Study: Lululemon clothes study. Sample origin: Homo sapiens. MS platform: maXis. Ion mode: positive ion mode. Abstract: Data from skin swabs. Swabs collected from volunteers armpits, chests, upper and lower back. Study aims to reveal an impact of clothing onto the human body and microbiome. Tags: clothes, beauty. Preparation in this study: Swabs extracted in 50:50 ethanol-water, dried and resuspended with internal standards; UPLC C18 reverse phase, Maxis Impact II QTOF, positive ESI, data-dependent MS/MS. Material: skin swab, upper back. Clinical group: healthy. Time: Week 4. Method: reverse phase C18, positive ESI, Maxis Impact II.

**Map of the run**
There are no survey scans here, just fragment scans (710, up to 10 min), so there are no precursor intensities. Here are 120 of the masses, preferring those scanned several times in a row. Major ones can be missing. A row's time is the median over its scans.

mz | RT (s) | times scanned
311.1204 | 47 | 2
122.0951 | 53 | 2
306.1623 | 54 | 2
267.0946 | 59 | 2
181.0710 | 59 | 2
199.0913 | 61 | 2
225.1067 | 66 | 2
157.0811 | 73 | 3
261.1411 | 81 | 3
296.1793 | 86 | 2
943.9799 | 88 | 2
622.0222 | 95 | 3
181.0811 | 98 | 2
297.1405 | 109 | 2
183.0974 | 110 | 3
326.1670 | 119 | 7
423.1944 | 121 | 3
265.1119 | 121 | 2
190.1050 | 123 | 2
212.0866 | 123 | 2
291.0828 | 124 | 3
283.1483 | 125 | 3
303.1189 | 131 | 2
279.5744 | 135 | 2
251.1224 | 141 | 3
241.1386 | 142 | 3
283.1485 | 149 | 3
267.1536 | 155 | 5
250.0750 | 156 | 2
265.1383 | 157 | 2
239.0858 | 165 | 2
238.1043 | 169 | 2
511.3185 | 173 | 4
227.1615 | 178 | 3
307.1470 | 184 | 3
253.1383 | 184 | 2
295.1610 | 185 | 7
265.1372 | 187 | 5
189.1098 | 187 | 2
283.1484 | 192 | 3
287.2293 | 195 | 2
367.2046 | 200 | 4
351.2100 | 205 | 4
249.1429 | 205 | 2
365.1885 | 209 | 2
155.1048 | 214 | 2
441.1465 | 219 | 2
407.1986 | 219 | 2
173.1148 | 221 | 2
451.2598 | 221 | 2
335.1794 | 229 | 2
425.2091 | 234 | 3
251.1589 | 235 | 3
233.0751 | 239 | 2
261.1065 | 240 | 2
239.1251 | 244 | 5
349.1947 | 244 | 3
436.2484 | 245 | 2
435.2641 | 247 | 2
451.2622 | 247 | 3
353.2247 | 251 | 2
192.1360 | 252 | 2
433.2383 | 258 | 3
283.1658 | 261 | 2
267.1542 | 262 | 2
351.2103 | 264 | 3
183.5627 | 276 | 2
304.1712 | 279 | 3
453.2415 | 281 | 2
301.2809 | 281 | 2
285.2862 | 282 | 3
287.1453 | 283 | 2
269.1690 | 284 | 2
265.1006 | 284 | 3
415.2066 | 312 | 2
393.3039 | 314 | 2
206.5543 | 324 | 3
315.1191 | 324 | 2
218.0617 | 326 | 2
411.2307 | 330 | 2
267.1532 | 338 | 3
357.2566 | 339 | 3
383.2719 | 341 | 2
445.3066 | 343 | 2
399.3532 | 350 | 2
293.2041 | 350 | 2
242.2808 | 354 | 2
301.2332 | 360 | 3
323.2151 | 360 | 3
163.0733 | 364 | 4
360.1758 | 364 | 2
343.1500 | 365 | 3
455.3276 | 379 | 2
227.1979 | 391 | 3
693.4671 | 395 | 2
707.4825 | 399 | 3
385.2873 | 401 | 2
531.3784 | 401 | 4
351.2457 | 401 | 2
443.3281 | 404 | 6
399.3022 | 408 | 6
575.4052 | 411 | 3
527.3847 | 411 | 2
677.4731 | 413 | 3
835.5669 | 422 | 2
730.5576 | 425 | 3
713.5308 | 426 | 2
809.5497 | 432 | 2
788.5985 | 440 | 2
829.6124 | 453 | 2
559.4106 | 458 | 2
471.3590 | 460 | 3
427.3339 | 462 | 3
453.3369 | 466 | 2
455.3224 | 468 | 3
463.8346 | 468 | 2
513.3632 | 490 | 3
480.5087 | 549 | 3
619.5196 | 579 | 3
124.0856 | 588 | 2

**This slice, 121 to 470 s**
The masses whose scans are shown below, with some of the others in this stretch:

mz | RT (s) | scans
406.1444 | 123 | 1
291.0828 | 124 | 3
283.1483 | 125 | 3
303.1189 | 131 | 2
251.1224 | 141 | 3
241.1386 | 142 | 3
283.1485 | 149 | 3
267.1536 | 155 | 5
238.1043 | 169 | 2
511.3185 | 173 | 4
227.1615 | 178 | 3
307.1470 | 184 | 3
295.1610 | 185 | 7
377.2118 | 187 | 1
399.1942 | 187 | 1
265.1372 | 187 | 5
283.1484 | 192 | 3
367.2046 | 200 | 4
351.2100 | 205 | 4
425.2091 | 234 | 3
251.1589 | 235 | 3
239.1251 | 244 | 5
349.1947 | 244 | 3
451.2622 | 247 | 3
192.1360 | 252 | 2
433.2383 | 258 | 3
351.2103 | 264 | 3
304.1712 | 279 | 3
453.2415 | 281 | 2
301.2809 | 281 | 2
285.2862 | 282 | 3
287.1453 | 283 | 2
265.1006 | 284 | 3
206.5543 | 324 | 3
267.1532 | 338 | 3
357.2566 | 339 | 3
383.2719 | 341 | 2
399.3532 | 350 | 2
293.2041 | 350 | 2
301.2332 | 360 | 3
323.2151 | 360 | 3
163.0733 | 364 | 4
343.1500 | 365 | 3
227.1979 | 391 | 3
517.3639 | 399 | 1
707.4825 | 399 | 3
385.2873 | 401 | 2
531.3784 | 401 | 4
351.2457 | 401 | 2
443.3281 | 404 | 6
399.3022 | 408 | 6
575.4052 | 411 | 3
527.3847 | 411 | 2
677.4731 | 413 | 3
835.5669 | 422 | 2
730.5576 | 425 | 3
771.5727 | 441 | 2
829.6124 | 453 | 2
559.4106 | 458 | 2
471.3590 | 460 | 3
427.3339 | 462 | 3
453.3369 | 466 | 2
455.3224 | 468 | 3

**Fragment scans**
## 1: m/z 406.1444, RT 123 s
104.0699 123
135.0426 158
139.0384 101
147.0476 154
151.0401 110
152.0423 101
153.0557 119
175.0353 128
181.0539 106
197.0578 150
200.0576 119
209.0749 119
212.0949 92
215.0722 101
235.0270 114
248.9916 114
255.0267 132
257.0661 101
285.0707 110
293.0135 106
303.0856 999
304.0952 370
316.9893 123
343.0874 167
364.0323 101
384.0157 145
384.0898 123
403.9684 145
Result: Low-mass fragments fit 104.0699 C4H10NO2+. Formula candidates: C19H24N3O5S+, score 0.11. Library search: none.

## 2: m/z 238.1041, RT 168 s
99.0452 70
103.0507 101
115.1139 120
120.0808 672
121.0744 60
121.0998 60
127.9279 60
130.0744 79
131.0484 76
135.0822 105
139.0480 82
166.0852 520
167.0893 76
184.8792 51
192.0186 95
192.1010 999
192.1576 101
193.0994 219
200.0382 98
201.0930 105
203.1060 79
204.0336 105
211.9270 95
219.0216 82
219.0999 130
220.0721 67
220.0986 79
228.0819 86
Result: Tentatively N-lactoyl-phenylalanine, CC(O)C(=O)NC(Cc1ccccc1)C(=O)O (C12H15NO4, [M+H]+). This scan alone may not settle the call. Confidence 0.57.
Possible structures for C12H15NO4 [M+H]+ (probability): N-lactoyl-phenylalanine, CC(O)C(=O)NC(Cc1ccccc1)C(=O)O: 57% | other: 43%
Fragment ions: 220.0986 = C12H14NO3+ (H2O lost) | 192.1010 = C11H14NO2+ (CH2O2 lost) | 166.0852 = C9H12NO2+ (C3H4O2 lost) | 135.0822 = C9H11O+ | 131.0484 = C9H7O+ | 121.0998 = C9H13+ | 120.0808 = C8H10N+ | 99.0452 = C5H7O2+

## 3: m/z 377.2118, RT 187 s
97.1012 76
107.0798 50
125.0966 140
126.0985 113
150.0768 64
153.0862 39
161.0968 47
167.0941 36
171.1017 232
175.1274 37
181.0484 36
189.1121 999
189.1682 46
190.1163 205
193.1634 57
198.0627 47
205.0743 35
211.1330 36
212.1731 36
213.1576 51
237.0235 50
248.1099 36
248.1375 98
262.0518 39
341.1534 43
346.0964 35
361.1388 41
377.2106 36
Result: Tentatively Azelaic acid, O=C(O)CCCCCCCC(=O)O (C9H16O4, [2M+H]+). This ion alone may not settle the call. Confidence 0.52.
Fragment ions: 189.1121 = C9H17O4+ | 171.1017 = C9H15O3+ | 161.0968 = C11H13O+ | 125.0966 = C8H13O+ | 97.1012 = C7H13+

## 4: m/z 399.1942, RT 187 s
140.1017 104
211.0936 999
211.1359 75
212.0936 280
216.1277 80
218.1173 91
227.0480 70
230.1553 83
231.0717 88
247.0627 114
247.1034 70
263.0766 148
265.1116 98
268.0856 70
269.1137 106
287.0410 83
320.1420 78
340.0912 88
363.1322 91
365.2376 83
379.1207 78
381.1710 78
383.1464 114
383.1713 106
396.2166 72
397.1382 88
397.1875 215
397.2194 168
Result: Appears at about the same time as scan 3, and the two masses fit one molecule, C9H16O4, as [2M+H]+ there and [2M+Na]+ here. Tentatively Azelaic acid, O=C(O)CCCCCCCC(=O)O (C9H16O4, [2M+Na]+). Confidence 0.64. Class: Fatty Acyls. This ion alone may not settle the call.
Fragment ions: 383.1713 = C17H28NaO8+ (CH4 lost) | 211.0936 = C9H16NaO4+

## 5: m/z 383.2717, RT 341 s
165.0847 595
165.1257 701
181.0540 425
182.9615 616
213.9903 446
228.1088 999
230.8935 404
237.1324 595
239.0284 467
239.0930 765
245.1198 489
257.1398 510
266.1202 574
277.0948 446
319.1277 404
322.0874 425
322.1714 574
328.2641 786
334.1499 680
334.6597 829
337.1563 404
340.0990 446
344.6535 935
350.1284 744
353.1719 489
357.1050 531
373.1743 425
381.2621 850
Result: Ion formula probably C20H40NaO5+. This ion alone may not settle the call.

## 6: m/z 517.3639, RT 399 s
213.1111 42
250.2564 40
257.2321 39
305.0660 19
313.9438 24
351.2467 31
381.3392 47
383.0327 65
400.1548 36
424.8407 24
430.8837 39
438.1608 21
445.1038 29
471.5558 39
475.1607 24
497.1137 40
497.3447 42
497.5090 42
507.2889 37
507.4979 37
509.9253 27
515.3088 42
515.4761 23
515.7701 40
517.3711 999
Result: Ion formula probably C26H54NaO8+. This ion alone may not settle the call.

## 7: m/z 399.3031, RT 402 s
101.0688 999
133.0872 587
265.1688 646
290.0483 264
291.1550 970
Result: Ion formula probably C21H44NaO5+. This ion alone may not settle the call.

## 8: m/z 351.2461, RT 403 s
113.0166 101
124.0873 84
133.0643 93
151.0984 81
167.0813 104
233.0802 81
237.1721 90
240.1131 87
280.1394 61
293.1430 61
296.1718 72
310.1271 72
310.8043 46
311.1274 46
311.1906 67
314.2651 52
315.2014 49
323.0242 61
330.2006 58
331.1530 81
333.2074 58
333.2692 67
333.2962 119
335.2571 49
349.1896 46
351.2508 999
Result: Ion formula probably C19H36NaO4+. This ion alone may not settle the call.

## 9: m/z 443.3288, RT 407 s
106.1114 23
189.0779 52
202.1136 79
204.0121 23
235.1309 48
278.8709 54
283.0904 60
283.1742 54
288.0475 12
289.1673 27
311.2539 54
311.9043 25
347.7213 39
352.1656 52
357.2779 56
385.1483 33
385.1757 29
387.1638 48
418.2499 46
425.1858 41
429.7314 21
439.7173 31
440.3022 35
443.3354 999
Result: Ion formula probably C23H48NaO6+. This ion alone may not settle the call.

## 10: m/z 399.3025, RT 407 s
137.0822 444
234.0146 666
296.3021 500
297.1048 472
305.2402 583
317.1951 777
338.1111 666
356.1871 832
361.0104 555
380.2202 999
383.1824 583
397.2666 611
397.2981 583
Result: Ion formula probably C21H44NaO5+. This ion alone may not settle the call.

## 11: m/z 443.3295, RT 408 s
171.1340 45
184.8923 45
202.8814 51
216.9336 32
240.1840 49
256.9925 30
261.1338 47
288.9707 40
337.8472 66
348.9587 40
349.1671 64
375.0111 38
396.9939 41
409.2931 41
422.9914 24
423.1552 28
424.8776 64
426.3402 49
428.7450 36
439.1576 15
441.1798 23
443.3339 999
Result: Ion formula probably C23H48NaO6+. This ion alone may not settle the call.

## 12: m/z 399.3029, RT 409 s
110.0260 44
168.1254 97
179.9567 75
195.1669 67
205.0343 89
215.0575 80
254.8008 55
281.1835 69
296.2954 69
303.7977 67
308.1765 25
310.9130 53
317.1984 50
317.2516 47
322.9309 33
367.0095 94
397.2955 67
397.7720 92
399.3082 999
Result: Ion formula probably C21H44NaO5+. This ion alone may not settle the call.

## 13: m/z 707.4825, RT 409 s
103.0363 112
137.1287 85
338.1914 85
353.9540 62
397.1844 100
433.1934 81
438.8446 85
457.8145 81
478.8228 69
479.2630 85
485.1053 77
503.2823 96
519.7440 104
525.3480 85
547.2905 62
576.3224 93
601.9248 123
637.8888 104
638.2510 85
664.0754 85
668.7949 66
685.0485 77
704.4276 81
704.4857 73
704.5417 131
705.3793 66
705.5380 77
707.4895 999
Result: Ion formula probably C35H72NaO12+. This ion alone may not settle the call.

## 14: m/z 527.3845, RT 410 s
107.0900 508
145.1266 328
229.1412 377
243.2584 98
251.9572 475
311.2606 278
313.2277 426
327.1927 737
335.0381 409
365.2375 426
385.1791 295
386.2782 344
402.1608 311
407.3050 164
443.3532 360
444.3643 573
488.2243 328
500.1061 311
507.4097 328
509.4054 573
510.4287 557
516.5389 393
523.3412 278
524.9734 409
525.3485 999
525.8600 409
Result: Ion formula probably C28H56NaO7+. This ion alone may not settle the call.

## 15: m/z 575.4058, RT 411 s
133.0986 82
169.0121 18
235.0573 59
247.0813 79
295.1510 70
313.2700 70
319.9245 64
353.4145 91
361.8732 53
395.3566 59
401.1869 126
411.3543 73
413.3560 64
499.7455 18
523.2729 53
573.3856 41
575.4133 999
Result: Ion formula probably C29H60NaO9+. This ion alone may not settle the call.

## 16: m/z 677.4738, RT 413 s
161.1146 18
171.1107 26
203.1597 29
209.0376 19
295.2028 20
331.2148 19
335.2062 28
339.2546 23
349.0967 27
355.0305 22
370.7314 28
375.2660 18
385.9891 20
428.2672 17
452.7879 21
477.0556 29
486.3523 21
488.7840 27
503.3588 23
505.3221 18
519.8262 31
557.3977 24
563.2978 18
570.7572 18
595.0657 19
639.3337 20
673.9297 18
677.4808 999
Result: Ion formula probably C34H70NaO11+. This ion alone may not settle the call.

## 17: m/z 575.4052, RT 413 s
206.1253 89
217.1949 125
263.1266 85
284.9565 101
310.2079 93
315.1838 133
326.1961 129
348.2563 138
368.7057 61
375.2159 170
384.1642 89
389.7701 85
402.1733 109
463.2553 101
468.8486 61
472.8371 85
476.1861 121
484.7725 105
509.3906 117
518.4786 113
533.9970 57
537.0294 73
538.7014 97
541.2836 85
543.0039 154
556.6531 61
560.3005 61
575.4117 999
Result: Ion formula probably C29H60NaO9+. This ion alone may not settle the call.

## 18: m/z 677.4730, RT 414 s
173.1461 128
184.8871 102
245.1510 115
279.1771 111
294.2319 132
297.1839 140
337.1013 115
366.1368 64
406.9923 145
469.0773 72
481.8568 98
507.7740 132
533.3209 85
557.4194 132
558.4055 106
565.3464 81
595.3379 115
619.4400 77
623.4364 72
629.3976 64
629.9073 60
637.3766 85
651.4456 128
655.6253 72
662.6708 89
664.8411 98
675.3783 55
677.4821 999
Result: Ion formula probably C34H70NaO11+. This ion alone may not settle the call.

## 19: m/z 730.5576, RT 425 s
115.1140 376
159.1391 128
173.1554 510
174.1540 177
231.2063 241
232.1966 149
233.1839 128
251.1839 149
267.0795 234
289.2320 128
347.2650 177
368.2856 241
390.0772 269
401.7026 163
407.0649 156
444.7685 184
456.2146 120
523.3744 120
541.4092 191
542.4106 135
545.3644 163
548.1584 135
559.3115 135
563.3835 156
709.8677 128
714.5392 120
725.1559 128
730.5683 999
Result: Ion formula probably C37H80NO12+. This scan alone may not settle the call. Some main peaks are unassigned, so the spectrum may be mixed.

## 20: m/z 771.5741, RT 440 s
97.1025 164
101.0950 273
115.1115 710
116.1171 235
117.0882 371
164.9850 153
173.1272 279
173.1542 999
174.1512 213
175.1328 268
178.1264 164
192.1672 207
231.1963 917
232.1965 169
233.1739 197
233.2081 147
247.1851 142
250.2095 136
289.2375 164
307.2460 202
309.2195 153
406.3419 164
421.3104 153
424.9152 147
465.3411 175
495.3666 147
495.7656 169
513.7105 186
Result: Ion formula probably C40H83O13+. This scan alone may not settle the call. Confidence 0.60.
Possible structures for C40H82O13 [M+H]+ (probability): CCCCOC(C)COC(C)COC(C)COC(C)COC(C)COC(C)COC(C)COC(C)COC(C)COC(C)COC(C)COC(C)CO: 8% | CCCCOCC(C)OCC(C)OCC(C)OCC(C)OCC(C)OCC(C)OCC(C)OCC(C)OCC(C)OCC(C)OCC(C)OCC(C)O: 7% | other: 85%
Fragment ions: 465.3411 = C24H49O8+ | 421.3104 = C29H41O2+ | 309.2195 = C22H29O+ | 307.2460 = C16H35O5+ | 289.2375 = C16H33O4+ | 233.1739 = C12H25O4+ | 231.1963 = C13H27O3+ | 175.1328 = C9H19O3+ | 173.1542 = C10H21O2+ | 115.1115 = C7H15O+ | 101.0950 = C6H13O+ | 97.1025 = C7H13+

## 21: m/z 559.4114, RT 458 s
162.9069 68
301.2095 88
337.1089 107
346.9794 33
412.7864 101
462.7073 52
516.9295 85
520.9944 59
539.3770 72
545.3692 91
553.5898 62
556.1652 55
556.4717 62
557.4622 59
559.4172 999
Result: Ion formula probably C29H60NaO8+. This ion alone may not settle the call.

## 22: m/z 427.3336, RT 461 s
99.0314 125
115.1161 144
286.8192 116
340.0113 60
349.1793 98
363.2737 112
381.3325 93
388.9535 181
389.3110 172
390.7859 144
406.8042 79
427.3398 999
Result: Ion formula probably C23H48NaO5+. This ion alone may not settle the call.

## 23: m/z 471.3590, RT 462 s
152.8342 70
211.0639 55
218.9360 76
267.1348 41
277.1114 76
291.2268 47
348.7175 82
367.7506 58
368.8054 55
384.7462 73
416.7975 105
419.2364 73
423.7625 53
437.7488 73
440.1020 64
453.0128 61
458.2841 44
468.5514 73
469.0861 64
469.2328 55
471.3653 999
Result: Ion formula probably C25H52NaO6+. This ion alone may not settle the call.

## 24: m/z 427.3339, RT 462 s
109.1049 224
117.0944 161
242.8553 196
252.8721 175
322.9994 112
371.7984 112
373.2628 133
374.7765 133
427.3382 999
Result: Ion formula C23H48NaO5+; adduct and structure open. This ion alone may not settle the call.

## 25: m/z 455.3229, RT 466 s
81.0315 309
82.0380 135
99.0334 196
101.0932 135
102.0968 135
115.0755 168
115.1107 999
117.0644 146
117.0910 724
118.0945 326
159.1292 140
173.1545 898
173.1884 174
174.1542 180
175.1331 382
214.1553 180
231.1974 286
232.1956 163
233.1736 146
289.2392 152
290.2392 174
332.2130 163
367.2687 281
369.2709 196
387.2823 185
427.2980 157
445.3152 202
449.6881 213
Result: Low-mass fragments fit 173.1884 C11H25O+, 117.0644 C4H9N2O2+. No formula scored well. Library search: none.

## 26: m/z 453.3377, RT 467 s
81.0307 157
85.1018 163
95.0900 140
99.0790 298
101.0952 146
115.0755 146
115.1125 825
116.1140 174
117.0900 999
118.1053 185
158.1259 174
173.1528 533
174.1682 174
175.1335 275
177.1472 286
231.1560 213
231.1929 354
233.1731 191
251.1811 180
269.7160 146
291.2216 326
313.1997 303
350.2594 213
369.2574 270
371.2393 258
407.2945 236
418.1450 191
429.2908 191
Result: Neutral losses: C2H6O to 407.2945. Low-mass fragments fit 85.1018 C6H13+. No formula scored well. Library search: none.

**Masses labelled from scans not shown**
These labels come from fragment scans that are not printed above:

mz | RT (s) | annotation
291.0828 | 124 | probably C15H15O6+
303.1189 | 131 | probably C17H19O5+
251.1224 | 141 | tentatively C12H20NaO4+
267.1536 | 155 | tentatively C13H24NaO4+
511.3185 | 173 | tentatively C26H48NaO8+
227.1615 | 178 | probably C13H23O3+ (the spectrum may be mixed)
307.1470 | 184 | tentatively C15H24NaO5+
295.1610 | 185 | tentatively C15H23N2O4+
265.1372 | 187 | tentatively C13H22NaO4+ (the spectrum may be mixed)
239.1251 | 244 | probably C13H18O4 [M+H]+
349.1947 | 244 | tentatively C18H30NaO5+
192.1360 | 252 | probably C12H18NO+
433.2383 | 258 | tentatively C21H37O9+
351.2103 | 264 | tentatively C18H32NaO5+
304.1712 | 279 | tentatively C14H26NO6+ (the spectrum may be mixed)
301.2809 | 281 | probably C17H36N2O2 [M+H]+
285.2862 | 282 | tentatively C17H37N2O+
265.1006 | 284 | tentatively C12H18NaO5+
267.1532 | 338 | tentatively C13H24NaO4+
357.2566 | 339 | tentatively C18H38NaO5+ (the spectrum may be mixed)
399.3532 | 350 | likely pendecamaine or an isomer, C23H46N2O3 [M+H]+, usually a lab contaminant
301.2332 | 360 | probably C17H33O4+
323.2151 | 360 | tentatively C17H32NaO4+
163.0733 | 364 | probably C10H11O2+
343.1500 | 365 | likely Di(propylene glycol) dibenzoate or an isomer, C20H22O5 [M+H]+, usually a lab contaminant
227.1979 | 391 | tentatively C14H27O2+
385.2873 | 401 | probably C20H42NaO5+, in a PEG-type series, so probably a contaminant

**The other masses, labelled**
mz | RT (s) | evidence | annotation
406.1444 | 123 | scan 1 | unknown
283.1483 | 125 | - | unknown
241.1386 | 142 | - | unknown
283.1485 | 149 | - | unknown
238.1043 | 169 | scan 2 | tentatively N-lactoyl-phenylalanine, C12H15NO4 [M+H]+
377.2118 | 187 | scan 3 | tentatively Azelaic acid, C9H16O4 [2M+H]+
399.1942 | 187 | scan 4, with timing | probably [2M+Na]+ of the molecule that gives 377.2118 (tentatively Azelaic acid)
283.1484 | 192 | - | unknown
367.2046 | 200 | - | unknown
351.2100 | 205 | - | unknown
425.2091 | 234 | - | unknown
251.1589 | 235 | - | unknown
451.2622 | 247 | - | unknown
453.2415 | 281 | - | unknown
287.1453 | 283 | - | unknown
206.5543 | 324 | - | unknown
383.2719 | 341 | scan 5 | tentatively C20H40NaO5+
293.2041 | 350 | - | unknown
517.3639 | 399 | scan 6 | tentatively C26H54NaO8+, in a PEG-type series, so probably a contaminant
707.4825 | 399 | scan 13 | tentatively C35H72NaO12+, in a PEG-type series, so probably a contaminant
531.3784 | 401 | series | likely a PEG-type polymer or detergent, one of a series 44.026 Da apart in neutral mass
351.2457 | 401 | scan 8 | tentatively C19H36NaO4+
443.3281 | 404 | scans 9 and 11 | tentatively C23H48NaO6+, in a PEG-type series, so probably a contaminant
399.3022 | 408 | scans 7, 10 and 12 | tentatively C21H44NaO5+, in a PEG-type series, so probably a contaminant
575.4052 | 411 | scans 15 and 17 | tentatively C29H60NaO9+, in a PEG-type series, so probably a contaminant
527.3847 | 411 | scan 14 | tentatively C28H56NaO7+
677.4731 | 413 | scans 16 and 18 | tentatively C34H70NaO11+
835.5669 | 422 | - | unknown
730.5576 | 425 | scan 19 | tentatively C37H80NO12+ (the spectrum may be mixed)
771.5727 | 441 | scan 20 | tentatively C40H83O13+
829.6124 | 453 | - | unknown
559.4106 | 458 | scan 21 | tentatively C29H60NaO8+, in a PEG-type series, so probably a contaminant
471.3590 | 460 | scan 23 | tentatively C25H52NaO6+, in a PEG-type series, so probably a contaminant
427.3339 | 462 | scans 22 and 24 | tentatively C23H48NaO5+, in a PEG-type series, so probably a contaminant
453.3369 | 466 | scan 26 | unknown
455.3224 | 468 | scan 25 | unknown

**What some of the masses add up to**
- At 187 s, 2 masses probably come from one molecule, tentatively Azelaic acid (C9H16O4): 377.2118 [2M+H]+ and 399.1942 [2M+Na]+.